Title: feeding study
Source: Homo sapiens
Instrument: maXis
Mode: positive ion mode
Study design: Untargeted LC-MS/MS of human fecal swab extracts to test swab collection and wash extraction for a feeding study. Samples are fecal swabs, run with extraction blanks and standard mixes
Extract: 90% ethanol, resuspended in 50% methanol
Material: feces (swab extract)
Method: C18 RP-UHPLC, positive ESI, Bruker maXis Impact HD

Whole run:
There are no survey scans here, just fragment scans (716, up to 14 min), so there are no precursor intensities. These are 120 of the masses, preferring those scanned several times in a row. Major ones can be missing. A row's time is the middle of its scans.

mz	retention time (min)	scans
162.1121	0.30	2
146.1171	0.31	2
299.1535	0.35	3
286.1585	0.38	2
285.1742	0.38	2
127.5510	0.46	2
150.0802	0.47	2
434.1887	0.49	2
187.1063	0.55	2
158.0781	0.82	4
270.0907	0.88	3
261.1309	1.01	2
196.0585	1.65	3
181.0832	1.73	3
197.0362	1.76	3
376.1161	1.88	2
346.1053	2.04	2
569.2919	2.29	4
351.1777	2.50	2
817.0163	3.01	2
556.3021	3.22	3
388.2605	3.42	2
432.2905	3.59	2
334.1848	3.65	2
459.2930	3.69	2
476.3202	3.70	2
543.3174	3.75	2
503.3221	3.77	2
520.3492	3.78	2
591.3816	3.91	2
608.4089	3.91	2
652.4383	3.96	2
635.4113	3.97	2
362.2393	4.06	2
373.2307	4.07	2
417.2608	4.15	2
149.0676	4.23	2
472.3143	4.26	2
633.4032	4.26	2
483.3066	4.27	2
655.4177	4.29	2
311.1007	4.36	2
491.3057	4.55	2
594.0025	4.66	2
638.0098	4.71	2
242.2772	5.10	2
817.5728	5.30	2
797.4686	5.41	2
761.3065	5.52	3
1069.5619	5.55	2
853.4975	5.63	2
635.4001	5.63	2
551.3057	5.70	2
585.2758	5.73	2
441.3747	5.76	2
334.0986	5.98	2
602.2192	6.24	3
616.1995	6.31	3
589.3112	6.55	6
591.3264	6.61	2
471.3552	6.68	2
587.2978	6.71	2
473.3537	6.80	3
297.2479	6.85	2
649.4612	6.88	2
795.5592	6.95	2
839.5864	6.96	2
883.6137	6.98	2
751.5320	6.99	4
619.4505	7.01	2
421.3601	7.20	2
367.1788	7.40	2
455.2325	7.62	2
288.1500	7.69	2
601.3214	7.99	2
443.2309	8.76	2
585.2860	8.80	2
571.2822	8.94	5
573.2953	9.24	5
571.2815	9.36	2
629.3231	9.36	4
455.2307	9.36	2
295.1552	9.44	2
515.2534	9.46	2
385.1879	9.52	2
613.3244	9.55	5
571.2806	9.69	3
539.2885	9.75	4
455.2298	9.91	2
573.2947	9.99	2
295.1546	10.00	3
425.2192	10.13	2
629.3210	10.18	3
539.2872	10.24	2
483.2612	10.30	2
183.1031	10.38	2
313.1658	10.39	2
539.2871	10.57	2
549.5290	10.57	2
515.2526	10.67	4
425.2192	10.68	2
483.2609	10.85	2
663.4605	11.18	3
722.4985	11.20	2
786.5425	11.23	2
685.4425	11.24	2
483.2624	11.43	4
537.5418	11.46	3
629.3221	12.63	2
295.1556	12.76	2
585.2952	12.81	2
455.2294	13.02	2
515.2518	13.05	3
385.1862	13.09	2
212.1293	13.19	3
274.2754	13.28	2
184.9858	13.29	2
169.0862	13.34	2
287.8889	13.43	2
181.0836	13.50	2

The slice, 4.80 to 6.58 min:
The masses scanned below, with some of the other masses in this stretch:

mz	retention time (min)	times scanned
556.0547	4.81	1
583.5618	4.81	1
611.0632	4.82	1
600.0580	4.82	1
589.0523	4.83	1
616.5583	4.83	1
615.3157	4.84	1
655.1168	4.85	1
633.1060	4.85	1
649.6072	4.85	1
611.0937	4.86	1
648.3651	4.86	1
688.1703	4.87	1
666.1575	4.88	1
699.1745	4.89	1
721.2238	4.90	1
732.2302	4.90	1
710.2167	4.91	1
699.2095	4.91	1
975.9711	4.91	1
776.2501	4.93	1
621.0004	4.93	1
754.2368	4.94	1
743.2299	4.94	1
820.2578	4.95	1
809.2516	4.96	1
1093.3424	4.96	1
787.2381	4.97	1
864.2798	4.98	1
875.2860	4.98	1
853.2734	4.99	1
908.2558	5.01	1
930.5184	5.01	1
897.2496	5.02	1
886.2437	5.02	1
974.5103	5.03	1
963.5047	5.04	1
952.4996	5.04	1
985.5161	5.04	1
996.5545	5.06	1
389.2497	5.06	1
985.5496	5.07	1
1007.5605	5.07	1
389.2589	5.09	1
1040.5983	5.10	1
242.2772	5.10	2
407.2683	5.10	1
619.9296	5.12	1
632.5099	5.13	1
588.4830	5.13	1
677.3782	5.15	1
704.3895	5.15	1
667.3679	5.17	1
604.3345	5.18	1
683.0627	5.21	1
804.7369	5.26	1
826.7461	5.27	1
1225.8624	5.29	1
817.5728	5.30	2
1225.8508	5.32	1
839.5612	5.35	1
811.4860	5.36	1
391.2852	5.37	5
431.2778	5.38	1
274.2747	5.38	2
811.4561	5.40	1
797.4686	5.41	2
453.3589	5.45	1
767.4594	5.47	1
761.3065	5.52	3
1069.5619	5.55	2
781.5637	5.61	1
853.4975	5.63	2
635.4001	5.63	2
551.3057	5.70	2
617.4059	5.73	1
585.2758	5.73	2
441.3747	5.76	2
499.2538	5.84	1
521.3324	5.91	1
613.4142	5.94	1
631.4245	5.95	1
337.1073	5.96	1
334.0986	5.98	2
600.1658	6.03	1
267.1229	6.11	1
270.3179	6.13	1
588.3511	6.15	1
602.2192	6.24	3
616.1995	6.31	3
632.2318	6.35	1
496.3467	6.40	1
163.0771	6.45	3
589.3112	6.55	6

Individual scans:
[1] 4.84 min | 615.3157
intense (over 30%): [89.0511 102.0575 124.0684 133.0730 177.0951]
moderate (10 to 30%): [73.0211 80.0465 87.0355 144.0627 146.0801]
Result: Tentative composition C33H44N4NaO6+. This scan alone may not settle the call.

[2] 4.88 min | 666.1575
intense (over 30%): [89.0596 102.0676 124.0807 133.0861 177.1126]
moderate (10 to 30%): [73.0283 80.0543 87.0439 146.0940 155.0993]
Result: Low-mass fragments fit 89.0596 C4H9O2+, 87.0439 C4H7O2+, 73.0283 C3H5O2+. No formula scored well. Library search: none.

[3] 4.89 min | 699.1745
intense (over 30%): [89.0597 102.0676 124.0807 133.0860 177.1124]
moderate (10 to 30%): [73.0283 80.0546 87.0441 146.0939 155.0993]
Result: Low-mass fragments fit 89.0597 C4H9O2+, 87.0441 C4H7O2+, 73.0283 C3H5O2+. No formula scored well. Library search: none.

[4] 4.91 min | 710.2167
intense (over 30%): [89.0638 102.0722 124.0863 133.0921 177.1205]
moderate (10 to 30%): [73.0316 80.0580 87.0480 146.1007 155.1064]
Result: No formula scored well. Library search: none.

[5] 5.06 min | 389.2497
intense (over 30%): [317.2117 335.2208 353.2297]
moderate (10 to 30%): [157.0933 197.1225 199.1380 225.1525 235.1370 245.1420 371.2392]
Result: Precursor loses H2O to 371.2392, 2 H2O to 353.2297. No formula scored well. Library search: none.

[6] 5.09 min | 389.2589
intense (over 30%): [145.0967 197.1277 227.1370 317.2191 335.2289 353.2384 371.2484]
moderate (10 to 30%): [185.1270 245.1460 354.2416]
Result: Precursor loses H2O to 371.2484, 2 H2O to 353.2384, 3 H2O to 335.2289. No formula scored well. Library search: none.

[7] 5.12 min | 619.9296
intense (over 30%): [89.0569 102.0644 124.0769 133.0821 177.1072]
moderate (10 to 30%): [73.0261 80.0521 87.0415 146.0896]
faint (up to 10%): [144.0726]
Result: Low-mass fragments fit 124.0769 C7H10NO+, 102.0644 C3H8N3O+. No formula scored well. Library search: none.

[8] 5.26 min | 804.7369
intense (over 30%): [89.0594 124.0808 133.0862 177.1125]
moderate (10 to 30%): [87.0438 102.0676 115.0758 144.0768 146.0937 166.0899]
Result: Low-mass fragments fit 89.0594 C4H9O2+, 87.0438 C4H7O2+. No formula scored well. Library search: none.

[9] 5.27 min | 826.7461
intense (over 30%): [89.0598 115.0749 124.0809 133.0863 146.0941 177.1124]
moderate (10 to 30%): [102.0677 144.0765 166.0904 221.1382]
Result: Low-mass fragments fit 89.0598 C4H9O2+. No formula scored well. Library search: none.

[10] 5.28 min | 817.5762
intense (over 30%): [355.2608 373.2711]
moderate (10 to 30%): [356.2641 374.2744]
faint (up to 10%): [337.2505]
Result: Tentative composition C48H81O10+. (p = 0.72).
Assigned peaks:
337.2505 C24H33O+
355.2608 C24H35O2+
373.2711 C24H37O3+

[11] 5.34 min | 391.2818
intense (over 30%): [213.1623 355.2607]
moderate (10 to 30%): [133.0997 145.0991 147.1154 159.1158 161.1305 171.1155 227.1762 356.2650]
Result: [M+H-H2O]+ of cholic acid (C24H40O5); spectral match. CC(CCC(=O)O)C1CCC2C3C(O)CC4CC(O)CCC4(C)C3CC(O)C12C Could also be CC(CCC(=O)O)C1CCC2(O)C3C(O)CC4CC(O)CCC4(C)C3CCC12C.
Assigned peaks:
133.0997 C10H13+
147.1154 C11H15+
159.1158 C12H15+
161.1305 C12H17+
171.1155 C13H15+
213.1623 C16H21+
355.2607 C24H35O2+ (2 H2O lost)

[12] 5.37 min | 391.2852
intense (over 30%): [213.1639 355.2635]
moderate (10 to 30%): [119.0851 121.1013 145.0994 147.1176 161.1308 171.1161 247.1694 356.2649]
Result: Level 2: cholic acid | C24H40O5 | [M+H-H2O]+ | CC(CCC(=O)O)C1CCC2C3C(O)CC4CC(O)CCC4(C)C3CC(O)C12C Could also be 1,3,12-Trihydroxycholan-24-oic acid (CC(CCC(=O)O)C1CCC2C3CCC4CC(O)CC(O)C4(C)C3CC(O)C12C).
Assigned peaks:
119.0851 C9H11+
121.1013 C9H13+
145.0994 C11H13+
147.1176 C11H15+
161.1308 C12H17+
171.1161 C13H15+
213.1639 C16H21+
247.1694 C16H23O2+
355.2635 C24H35O2+ (2 H2O lost)

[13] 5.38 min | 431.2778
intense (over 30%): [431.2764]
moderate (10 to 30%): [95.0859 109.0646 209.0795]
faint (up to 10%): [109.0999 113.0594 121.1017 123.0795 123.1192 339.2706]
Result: Appears at about the same time as scan 11, and the two masses fit one molecule, C24H40O5, as [M+H-H2O]+ there and [M+Na]+ here. The ion is then C24H40NaO5+.
Assigned peaks:
95.0859 C7H11+
109.0646 C7H9O+
113.0594 C6H9O2+
121.1017 C9H13+
339.2706 C24H35O+
431.2764 C24H40NaO5+ (precursor)

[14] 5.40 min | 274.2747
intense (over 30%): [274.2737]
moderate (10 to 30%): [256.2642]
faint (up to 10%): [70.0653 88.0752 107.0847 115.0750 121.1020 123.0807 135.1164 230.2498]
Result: Composition C16H36NO2+; not identified further. (p = 0.99).
Assigned peaks:
107.0847 C8H11+
115.0750 C6H11O2+
121.1020 C9H13+
135.1164 C10H15+
230.2498 C14H32NO+ (C2H4O lost)
256.2642 C16H34NO+ (H2O lost)
274.2737 C16H36NO2+ (precursor)

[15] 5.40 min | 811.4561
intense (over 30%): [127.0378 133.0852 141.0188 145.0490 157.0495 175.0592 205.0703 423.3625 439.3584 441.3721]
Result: No formula scored well. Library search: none.

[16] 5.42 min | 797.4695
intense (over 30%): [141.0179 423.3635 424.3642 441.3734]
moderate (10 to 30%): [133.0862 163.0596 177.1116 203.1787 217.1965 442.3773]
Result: Tentatively Soyasaponin III, CC1(C)CC(O)C2(C)CCC3(C)C(=CCC4C5(C)CCC(OC6OC(C(=O)O)C(O)C(O)C6OC6OC(CO)C(O)C(O)C6O)C(C)(CO)C5CCC43C)C2C1 or a related isomer (C42H68O14, [M+H]+). (p = 0.52).
Assigned peaks:
133.0862 C6H13O3+
141.0179 C6H5O4+
163.0596 C6H11O5+
177.1116 C8H17O4+
203.1787 C15H23+
217.1965 C16H25+
423.3635 C30H47O+
441.3734 C30H49O2+
Ranked candidates for C42H68O14 [M+H]+:
Soyasaponin III, CC1(C)CC(O)C2(C)CCC3(C)C(=CCC4C5(C)CCC(OC6OC(C(=O)O)C(O)C(O)C6OC6OC(CO)C(O)C(O)C6O)C(C)(CO)C5CCC43C)C2C1 0.39
CC1(C)CC2C3=CCC4C5(C)CCC(OC6OC(C(=O)O)C(O)C(O)C6OC6OC(CO)C(O)C(O)C6O)C(C)(CO)C5CCC4(C)C3(C)CCC2(C)CC1O 0.07
none of these 0.54

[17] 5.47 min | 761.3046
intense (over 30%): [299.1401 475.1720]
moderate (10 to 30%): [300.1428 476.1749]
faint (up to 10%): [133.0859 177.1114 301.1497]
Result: Tentatively Bilirubin glucuronide, C=CC1=C(C)C(=Cc2[nH]c(Cc3[nH]c(C=C4NC(=O)C(C)=C4C=C)c(C)c3CCC(=O)O)c(CCC(=O)OC3OC(C(=O)O)C(O)C(O)C3O)c2C)NC1=O or a related isomer (C39H44N4O12, [M+H]+). (p = 0.52). Likely class: Tetrapyrroles and derivatives.
Assigned peaks:
133.0859 C6H13O3+
Ranked candidates for C39H44N4O12 [M+H]+:
Bilirubin glucuronide, C=CC1=C(C)C(=Cc2[nH]c(Cc3[nH]c(C=C4NC(=O)C(C)=C4C=C)c(C)c3CCC(=O)O)c(CCC(=O)OC3OC(C(=O)O)C(O)C(O)C3O)c2C)NC1=O 0.23
mono(glucosyluronic acid)bilirubin, C=CC1=C(C)C(=Cc2[nH]c(Cc3[nH]c(C=C4NC(=O)C(C)=C4C=C)c(C)c3CCC(=O)OC3OC(C(=O)O)C(O)C(O)C3O)c(CCC(=O)O)c2C)NC1=O 0.21
C=CC1=C(C)C(=Cc2[nH]c(Cc3[nH]c(C=C4NC(=O)C(C)=C4C=C)c(C)c3CCC(=O)O)c(CCC(=O)OC3C(O)C(O)OC(C(=O)O)C3O)c2C)NC1=O 0.03
C=CC1=C(C)C(=Cc2[nH]c(Cc3[nH]c(C=C4NC(=O)C(C)=C4C=C)c(C)c3CCC(=O)O)c(CCC(=O)OC3C(O)OC(C(=O)O)C(O)C3O)c2C)NC1=O 0.03
none of these 0.50

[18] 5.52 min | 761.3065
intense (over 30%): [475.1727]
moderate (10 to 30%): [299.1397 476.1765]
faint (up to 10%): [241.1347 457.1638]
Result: C39H45N4O12+; most likely C39H44N4O12 as [M+H]+. No structure assigned. (p = 0.89).
Assigned peaks:
241.1347 C15H17N2O+
Ranked candidates for C39H44N4O12 [M+H]+:
Bilirubin glucuronide, C=CC1=C(C)C(=Cc2[nH]c(Cc3[nH]c(C=C4NC(=O)C(C)=C4C=C)c(C)c3CCC(=O)O)c(CCC(=O)OC3OC(C(=O)O)C(O)C(O)C3O)c2C)NC1=O 0.22
mono(glucosyluronic acid)bilirubin, C=CC1=C(C)C(=Cc2[nH]c(Cc3[nH]c(C=C4NC(=O)C(C)=C4C=C)c(C)c3CCC(=O)OC3OC(C(=O)O)C(O)C(O)C3O)c(CCC(=O)O)c2C)NC1=O 0.13
C=CC1=C(C)C(=Cc2[nH]c(Cc3[nH]c(C=C4NC(=O)C(C)=C4C=C)c(C)c3CCC(=O)O)c(CCC(=O)OC3C(O)OC(C(=O)O)C(O)C3O)c2C)NC1=O 0.12
C=CC1=C(C)C(=Cc2[nH]c(Cc3[nH]c(C=C4NC(=O)C(C)=C4C=C)c(C)c3CCC(=O)OC3C(O)C(O)OC(C(=O)O)C3O)c(CCC(=O)O)c2C)NC1=O 0.04
C=CC1=C(C)C(=Cc2[nH]c(Cc3[nH]c(C=C4NC(=O)C(C)=C4C=C)c(C)c3CCC(=O)O)c(CCC(=O)OC3C(O)C(O)OC(C(=O)O)C3O)c2C)NC1=O 0.03
none of these 0.46

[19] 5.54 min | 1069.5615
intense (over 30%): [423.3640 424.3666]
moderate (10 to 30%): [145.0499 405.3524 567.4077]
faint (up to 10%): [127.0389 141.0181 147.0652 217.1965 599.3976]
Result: Tentatively Soyasaponin bg, CC1=C(O)C(=O)CC(OC2CC(C)(C)CC3C4=CCC5C6(C)CCC(OC7OC(C(=O)O)C(O)C(O)C7OC7OC(CO)C(O)C(O)C7OC7OC(C)C(O)C(O)C7O)C(C)(CO)C6CCC5(C)C4(C)CCC23C)O1 or a related isomer (C54H84O21, [M+H]+). (p = 0.50).
Assigned peaks:
127.0389 C6H7O3+
141.0181 C6H5O4+
145.0499 C6H9O4+
147.0652 C6H11O4+
217.1965 C16H25+
405.3524 C30H45+
423.3640 C30H47O+

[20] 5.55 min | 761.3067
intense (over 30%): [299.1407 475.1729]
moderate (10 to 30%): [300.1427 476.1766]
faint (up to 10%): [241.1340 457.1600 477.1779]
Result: Tentative composition C39H45N4O12+. (p = 0.69).
Assigned peaks:
241.1340 C15H17N2O+

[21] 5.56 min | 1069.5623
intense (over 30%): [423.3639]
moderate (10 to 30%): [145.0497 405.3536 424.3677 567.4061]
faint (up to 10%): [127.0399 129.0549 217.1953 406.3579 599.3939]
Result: Soyasaponin bg, CC1=C(O)C(=O)CC(OC2CC(C)(C)CC3C4=CCC5C6(C)CCC(OC7OC(C(=O)O)C(O)C(O)C7OC7OC(CO)C(O)C(O)C7OC7OC(C)C(O)C(O)C7O)C(C)(CO)C6CCC5(C)C4(C)CCC23C)O1 or a close isomer (C54H84O21, [M+H]+). (p = 0.96).
Assigned peaks:
127.0399 C6H7O3+
129.0549 C6H9O3+
145.0497 C6H9O4+
217.1953 C16H25+
423.3639 C30H47O+
Ranked candidates for C54H84O21 [M+H]+:
Soyasaponin bg, CC1=C(O)C(=O)CC(OC2CC(C)(C)CC3C4=CCC5C6(C)CCC(OC7OC(C(=O)O)C(O)C(O)C7OC7OC(CO)C(O)C(O)C7OC7OC(C)C(O)C(O)C7O)C(C)(CO)C6CCC5(C)C4(C)CCC23C)O1 0.50
none of these 0.50

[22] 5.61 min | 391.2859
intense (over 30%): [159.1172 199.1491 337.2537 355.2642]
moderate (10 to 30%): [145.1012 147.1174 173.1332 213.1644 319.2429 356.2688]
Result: Composition C24H39O4+; not identified further. (p = 1.00).
Assigned peaks:
145.1012 C11H13+
147.1174 C11H15+
159.1172 C12H15+
173.1332 C13H17+
199.1491 C15H19+
213.1644 C16H21+
319.2429 C24H31+
337.2537 C24H33O+ (3 H2O lost)
355.2642 C24H35O2+ (2 H2O lost)

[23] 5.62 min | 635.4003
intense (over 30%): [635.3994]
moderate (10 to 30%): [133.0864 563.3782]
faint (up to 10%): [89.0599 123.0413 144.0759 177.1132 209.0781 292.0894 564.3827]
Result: Low-mass fragments fit 89.0599 C4H9O2+. No formula scored well. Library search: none.

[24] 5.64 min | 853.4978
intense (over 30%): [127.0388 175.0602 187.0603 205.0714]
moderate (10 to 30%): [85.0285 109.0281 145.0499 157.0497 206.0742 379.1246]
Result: Composition C45H73O15+; not identified further. (p = 0.97).
Assigned peaks:
85.0285 C4H5O2+
109.0281 C6H5O2+
127.0388 C6H7O3+
145.0499 C6H9O4+
157.0497 C7H9O4+
175.0602 C7H11O5+
187.0603 C8H11O5+
205.0714 C8H13O6+
379.1246 C15H23O11+

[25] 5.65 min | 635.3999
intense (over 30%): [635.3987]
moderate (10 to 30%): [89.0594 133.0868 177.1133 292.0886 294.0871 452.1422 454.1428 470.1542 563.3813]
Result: Low-mass fragments fit 89.0594 C4H9O2+. No formula scored well. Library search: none.

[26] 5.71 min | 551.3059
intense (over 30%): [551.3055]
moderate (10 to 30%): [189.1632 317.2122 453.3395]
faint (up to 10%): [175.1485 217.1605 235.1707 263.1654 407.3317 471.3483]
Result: C30H47O7S+; most likely C30H46O7S as [M+H]+. No structure assigned. (p = 0.97). Likely class: Prenol lipids.
Assigned peaks:
175.1485 C13H19+
189.1632 C14H21+
453.3395 C30H45O3+ (H2O4S lost)
471.3483 C30H47O4+ (SO3 lost)
551.3055 C30H47O7S+ (precursor)
Ranked candidates for C30H46O7S [M+H]+:
CC1(C(=O)O)CCC2(C)CCC3(C)C(=CC(=O)C4C5(C)CCC(OS(=O)(=O)O)C(C)(C)C5CCC43C)C2C1 (in silico) 0.21
none of these 0.79

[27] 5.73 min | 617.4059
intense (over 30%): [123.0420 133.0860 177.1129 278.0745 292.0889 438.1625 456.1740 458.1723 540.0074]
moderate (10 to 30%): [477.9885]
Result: No formula scored well. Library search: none.

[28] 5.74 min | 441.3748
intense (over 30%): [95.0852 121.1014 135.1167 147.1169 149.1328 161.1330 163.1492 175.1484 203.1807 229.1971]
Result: Composition C30H49O2+; not identified further. (p = 1.00).
Assigned peaks:
95.0852 C7H11+
121.1014 C9H13+
135.1167 C10H15+
147.1169 C11H15+
149.1328 C11H17+
161.1330 C12H17+
163.1492 C12H19+
175.1484 C13H19+
203.1807 C15H23+
229.1971 C17H25+

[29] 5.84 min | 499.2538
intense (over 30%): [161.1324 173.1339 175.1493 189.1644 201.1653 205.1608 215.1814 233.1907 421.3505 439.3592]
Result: Precursor loses C12H20O10 to 175.1493. No formula scored well. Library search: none.

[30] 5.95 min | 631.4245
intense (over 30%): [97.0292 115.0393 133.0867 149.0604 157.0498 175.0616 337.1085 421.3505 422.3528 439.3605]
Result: Ranked ion formulas (unconfirmed): C37H59O8+ 0.09. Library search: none.

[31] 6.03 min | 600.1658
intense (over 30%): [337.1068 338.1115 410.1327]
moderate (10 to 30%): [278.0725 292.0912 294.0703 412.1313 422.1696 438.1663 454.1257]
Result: No formula scored well. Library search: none.

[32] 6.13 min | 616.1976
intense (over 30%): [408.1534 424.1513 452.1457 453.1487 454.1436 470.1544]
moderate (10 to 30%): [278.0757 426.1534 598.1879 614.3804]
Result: Precursor loses H2O to 598.1879, C6H10O5 to 454.1436. Ranked ion formulas (unconfirmed): C37H30NO8+ 0.38; C30H34NO13+ 0.19. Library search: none.

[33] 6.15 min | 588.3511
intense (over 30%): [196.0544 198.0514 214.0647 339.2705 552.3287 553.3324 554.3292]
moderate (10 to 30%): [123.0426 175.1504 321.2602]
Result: Precursor loses 2 H2O to 552.3287. No formula scored well. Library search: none.

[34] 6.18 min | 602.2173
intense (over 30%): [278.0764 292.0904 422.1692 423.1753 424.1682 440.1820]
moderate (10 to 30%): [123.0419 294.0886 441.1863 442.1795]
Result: No formula scored well. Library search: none.

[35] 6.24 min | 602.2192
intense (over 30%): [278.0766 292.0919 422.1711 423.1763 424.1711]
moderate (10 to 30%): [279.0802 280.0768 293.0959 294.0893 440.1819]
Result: Ranked ion formulas (unconfirmed): C37H32NO7+ 0.10. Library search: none.

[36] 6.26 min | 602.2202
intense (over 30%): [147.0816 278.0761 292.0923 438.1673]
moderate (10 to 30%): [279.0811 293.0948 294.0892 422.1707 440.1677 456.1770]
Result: Precursor loses C6H10O5 to 440.1677. Ranked ion formulas (unconfirmed): C37H32NO7+ 0.47; C28H37NNaO12+ 0.39. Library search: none.

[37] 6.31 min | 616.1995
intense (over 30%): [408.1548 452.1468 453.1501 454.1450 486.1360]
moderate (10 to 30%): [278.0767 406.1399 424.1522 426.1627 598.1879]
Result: Precursor loses H2O to 598.1879, C6H10O5 to 454.1450. Ranked ion formulas (unconfirmed): C30H34NO13+ 0.46; C37H30NO8+ 0.24. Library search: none.

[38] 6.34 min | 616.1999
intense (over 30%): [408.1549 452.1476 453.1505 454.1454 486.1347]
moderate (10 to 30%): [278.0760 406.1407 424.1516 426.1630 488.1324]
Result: Precursor loses C6H10O5 to 454.1454. Ranked ion formulas (unconfirmed): C30H34NO13+ 0.58; C37H30NO8+ 0.21. Top candidate: [M+H]+ of C30H33NO13. If C30H34NO13+: fragments: 488.1324 C27H22NO8+, 452.1476 C28H22NO5+, 424.1516 C27H22NO4+. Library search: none.

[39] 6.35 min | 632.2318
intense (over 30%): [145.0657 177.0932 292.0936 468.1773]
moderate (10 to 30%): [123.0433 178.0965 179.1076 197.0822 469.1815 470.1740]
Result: Precursor loses C6H10O5 to 470.1740. Ranked ion formulas (unconfirmed): C35H38NO8S+ 0.11. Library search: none.

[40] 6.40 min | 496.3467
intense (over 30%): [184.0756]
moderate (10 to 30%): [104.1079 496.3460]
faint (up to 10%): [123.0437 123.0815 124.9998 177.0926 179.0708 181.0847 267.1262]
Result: Ranked ion formulas (unconfirmed): C28H50NO4S+ 0.71. Top candidate: [M+H]+ of C28H49NO4S. If C28H50NO4S+: fragment formulas: 184.0756 C12H10NO+, 181.0847 C10H13O3+, 179.0708 C10H11O3+, 123.0815 C8H11O+, 123.0437 C7H7O2+, 104.1079 C5H14NO+. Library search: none.

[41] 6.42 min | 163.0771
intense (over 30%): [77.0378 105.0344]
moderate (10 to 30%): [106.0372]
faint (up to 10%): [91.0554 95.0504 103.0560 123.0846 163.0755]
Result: Composition C10H11O2+; not identified further. (p = 1.00).
Assigned peaks:
77.0378 C6H5+ (C4H6O2 lost)
91.0554 C7H7+ (C3H4O2 lost)
95.0504 C6H7O+ (C4H4O lost)
105.0344 C7H5O+ (C3H6O lost)
163.0755 C10H11O2+ (precursor)
Ranked candidates:
Allyl benzoate, C=CCOC(=O)c1ccccc1 as [M+H]+ 0.26
Benzoylacetone, CC(=O)CC(=O)c1ccccc1 as [M+H]+ 0.11
3-hydroxypropyl benzoate, O=C(OCCCO)c1ccccc1 as [M+H-H2O]+ 0.06
none of these 0.57

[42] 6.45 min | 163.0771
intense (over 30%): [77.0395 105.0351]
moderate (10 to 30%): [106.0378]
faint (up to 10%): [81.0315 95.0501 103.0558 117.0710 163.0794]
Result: Composition C10H11O2+; not identified further. (p = 1.00).
Assigned peaks:
77.0395 C6H5+ (C4H6O2 lost)
95.0501 C6H7O+ (C4H4O lost)
103.0558 C8H7+ (C2H4O2 lost)
105.0351 C7H5O+ (C3H6O lost)
117.0710 C9H9+ (CH2O2 lost)
Ranked candidates:
Allyl benzoate, C=CCOC(=O)c1ccccc1 as [M+H]+ 0.19
Benzoylacetone, CC(=O)CC(=O)c1ccccc1 as [M+H]+ 0.07
cyclopropyl benzoate, O=C(OC1CC1)c1ccccc1 as [M+H]+ 0.04
3-hydroxypropyl benzoate, O=C(OCCCO)c1ccccc1 as [M+H-H2O]+ 0.03
2-hydroxypropyl benzoate, CC(O)COC(=O)c1ccccc1 as [M+H-H2O]+ 0.03
none of these 0.64

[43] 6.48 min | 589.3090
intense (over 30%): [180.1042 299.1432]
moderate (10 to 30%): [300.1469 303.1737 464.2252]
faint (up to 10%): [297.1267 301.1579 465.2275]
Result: Tentatively C=CC1=C(C)C(Cc2[nH]c(Cc3[nH]c(C=C4NC(=O)C(C)=C4CC)c(C)c3CCC(=O)O)c(CCC(=O)O)c2C)NC1=O or a related isomer (C33H40N4O6, [M+H]+). (p = 0.51).
Assigned peaks:
297.1267 C22H17O+
299.1432 C22H19O+
301.1579 C22H21O+
303.1737 C22H23O+
464.2252 C31H30NO3+

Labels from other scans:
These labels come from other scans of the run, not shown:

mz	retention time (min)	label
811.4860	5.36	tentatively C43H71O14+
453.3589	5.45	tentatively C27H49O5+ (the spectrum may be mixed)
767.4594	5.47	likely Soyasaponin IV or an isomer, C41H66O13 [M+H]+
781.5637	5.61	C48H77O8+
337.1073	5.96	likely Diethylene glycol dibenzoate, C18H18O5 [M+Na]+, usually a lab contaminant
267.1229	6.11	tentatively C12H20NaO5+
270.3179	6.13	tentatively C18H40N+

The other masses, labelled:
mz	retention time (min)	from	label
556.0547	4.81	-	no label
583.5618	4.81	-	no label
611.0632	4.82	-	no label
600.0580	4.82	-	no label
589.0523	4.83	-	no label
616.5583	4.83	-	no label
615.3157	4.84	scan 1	tentatively C33H44N4NaO6+
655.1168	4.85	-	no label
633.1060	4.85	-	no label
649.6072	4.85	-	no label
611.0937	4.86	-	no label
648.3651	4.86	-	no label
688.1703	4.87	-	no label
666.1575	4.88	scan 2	no label
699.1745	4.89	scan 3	no label
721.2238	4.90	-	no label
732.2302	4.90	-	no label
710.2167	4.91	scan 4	no label
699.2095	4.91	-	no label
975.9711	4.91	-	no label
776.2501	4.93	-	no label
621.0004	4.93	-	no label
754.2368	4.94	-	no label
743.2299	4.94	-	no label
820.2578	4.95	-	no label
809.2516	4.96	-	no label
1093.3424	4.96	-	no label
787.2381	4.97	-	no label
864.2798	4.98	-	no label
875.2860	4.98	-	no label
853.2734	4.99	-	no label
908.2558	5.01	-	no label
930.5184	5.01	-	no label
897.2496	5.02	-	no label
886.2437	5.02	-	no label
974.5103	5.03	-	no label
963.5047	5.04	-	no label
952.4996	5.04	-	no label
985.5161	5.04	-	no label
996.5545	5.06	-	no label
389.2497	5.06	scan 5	no label
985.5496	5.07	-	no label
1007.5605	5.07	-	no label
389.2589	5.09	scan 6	no label
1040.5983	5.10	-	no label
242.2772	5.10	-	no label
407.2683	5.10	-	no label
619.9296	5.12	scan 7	no label
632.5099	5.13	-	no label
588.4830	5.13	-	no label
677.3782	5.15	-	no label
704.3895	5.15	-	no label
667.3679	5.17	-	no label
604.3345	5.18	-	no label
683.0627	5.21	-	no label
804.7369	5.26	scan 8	no label
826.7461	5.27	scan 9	no label
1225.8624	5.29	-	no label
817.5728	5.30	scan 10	tentatively C48H81O10+
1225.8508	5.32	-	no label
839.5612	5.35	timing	probably [2M+Na]+ of the molecule that gives 391.2852 (putatively cholic acid or an isomer)
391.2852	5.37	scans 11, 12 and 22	putatively cholic acid or an isomer, C24H40O5 [M+H-H2O]+
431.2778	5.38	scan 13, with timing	probably [M+Na]+ of the molecule that gives 391.2852 (putatively cholic acid or an isomer)
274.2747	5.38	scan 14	C16H36NO2+
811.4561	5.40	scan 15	no label
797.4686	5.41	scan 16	tentatively Soyasaponin III or an isomer, C42H68O14 [M+H]+
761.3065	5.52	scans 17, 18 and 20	tentatively Bilirubin glucuronide or an isomer, C39H44N4O12 [M+H]+
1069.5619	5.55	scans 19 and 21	Soyasaponin bg or an isomer, C54H84O21 [M+H]+
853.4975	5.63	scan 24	C45H73O15+
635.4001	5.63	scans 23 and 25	no label
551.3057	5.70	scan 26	probably C30H46O7S [M+H]+
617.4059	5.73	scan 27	no label
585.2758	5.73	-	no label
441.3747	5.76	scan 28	C30H49O2+
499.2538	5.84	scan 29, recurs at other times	no label (perhaps background, or a peak's tail)
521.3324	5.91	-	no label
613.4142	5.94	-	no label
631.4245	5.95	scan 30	no label
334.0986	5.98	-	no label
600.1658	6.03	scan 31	no label
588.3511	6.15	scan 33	no label
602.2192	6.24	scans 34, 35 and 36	no label
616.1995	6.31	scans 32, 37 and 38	no label
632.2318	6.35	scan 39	no label
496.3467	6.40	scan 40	no label
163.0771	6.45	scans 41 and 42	C10H11O2+
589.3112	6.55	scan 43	tentatively C=CC1=C(C)C(Cc2[nH]c(Cc3[nH]c(C=C4NC(=O)C(C)=C4CC)c(C)c3CCC(=O)O)c(CCC(=O)O)c2C)NC1=O or an isomer, C33H40N4O6 [M+H]+

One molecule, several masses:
- At 5.37 min, 3 masses probably come from one molecule, putatively cholic acid or an isomer (C24H40O5): 391.2852 [M+H-H2O]+, 431.2778 [M+Na]+ and 839.5612 [2M+Na]+.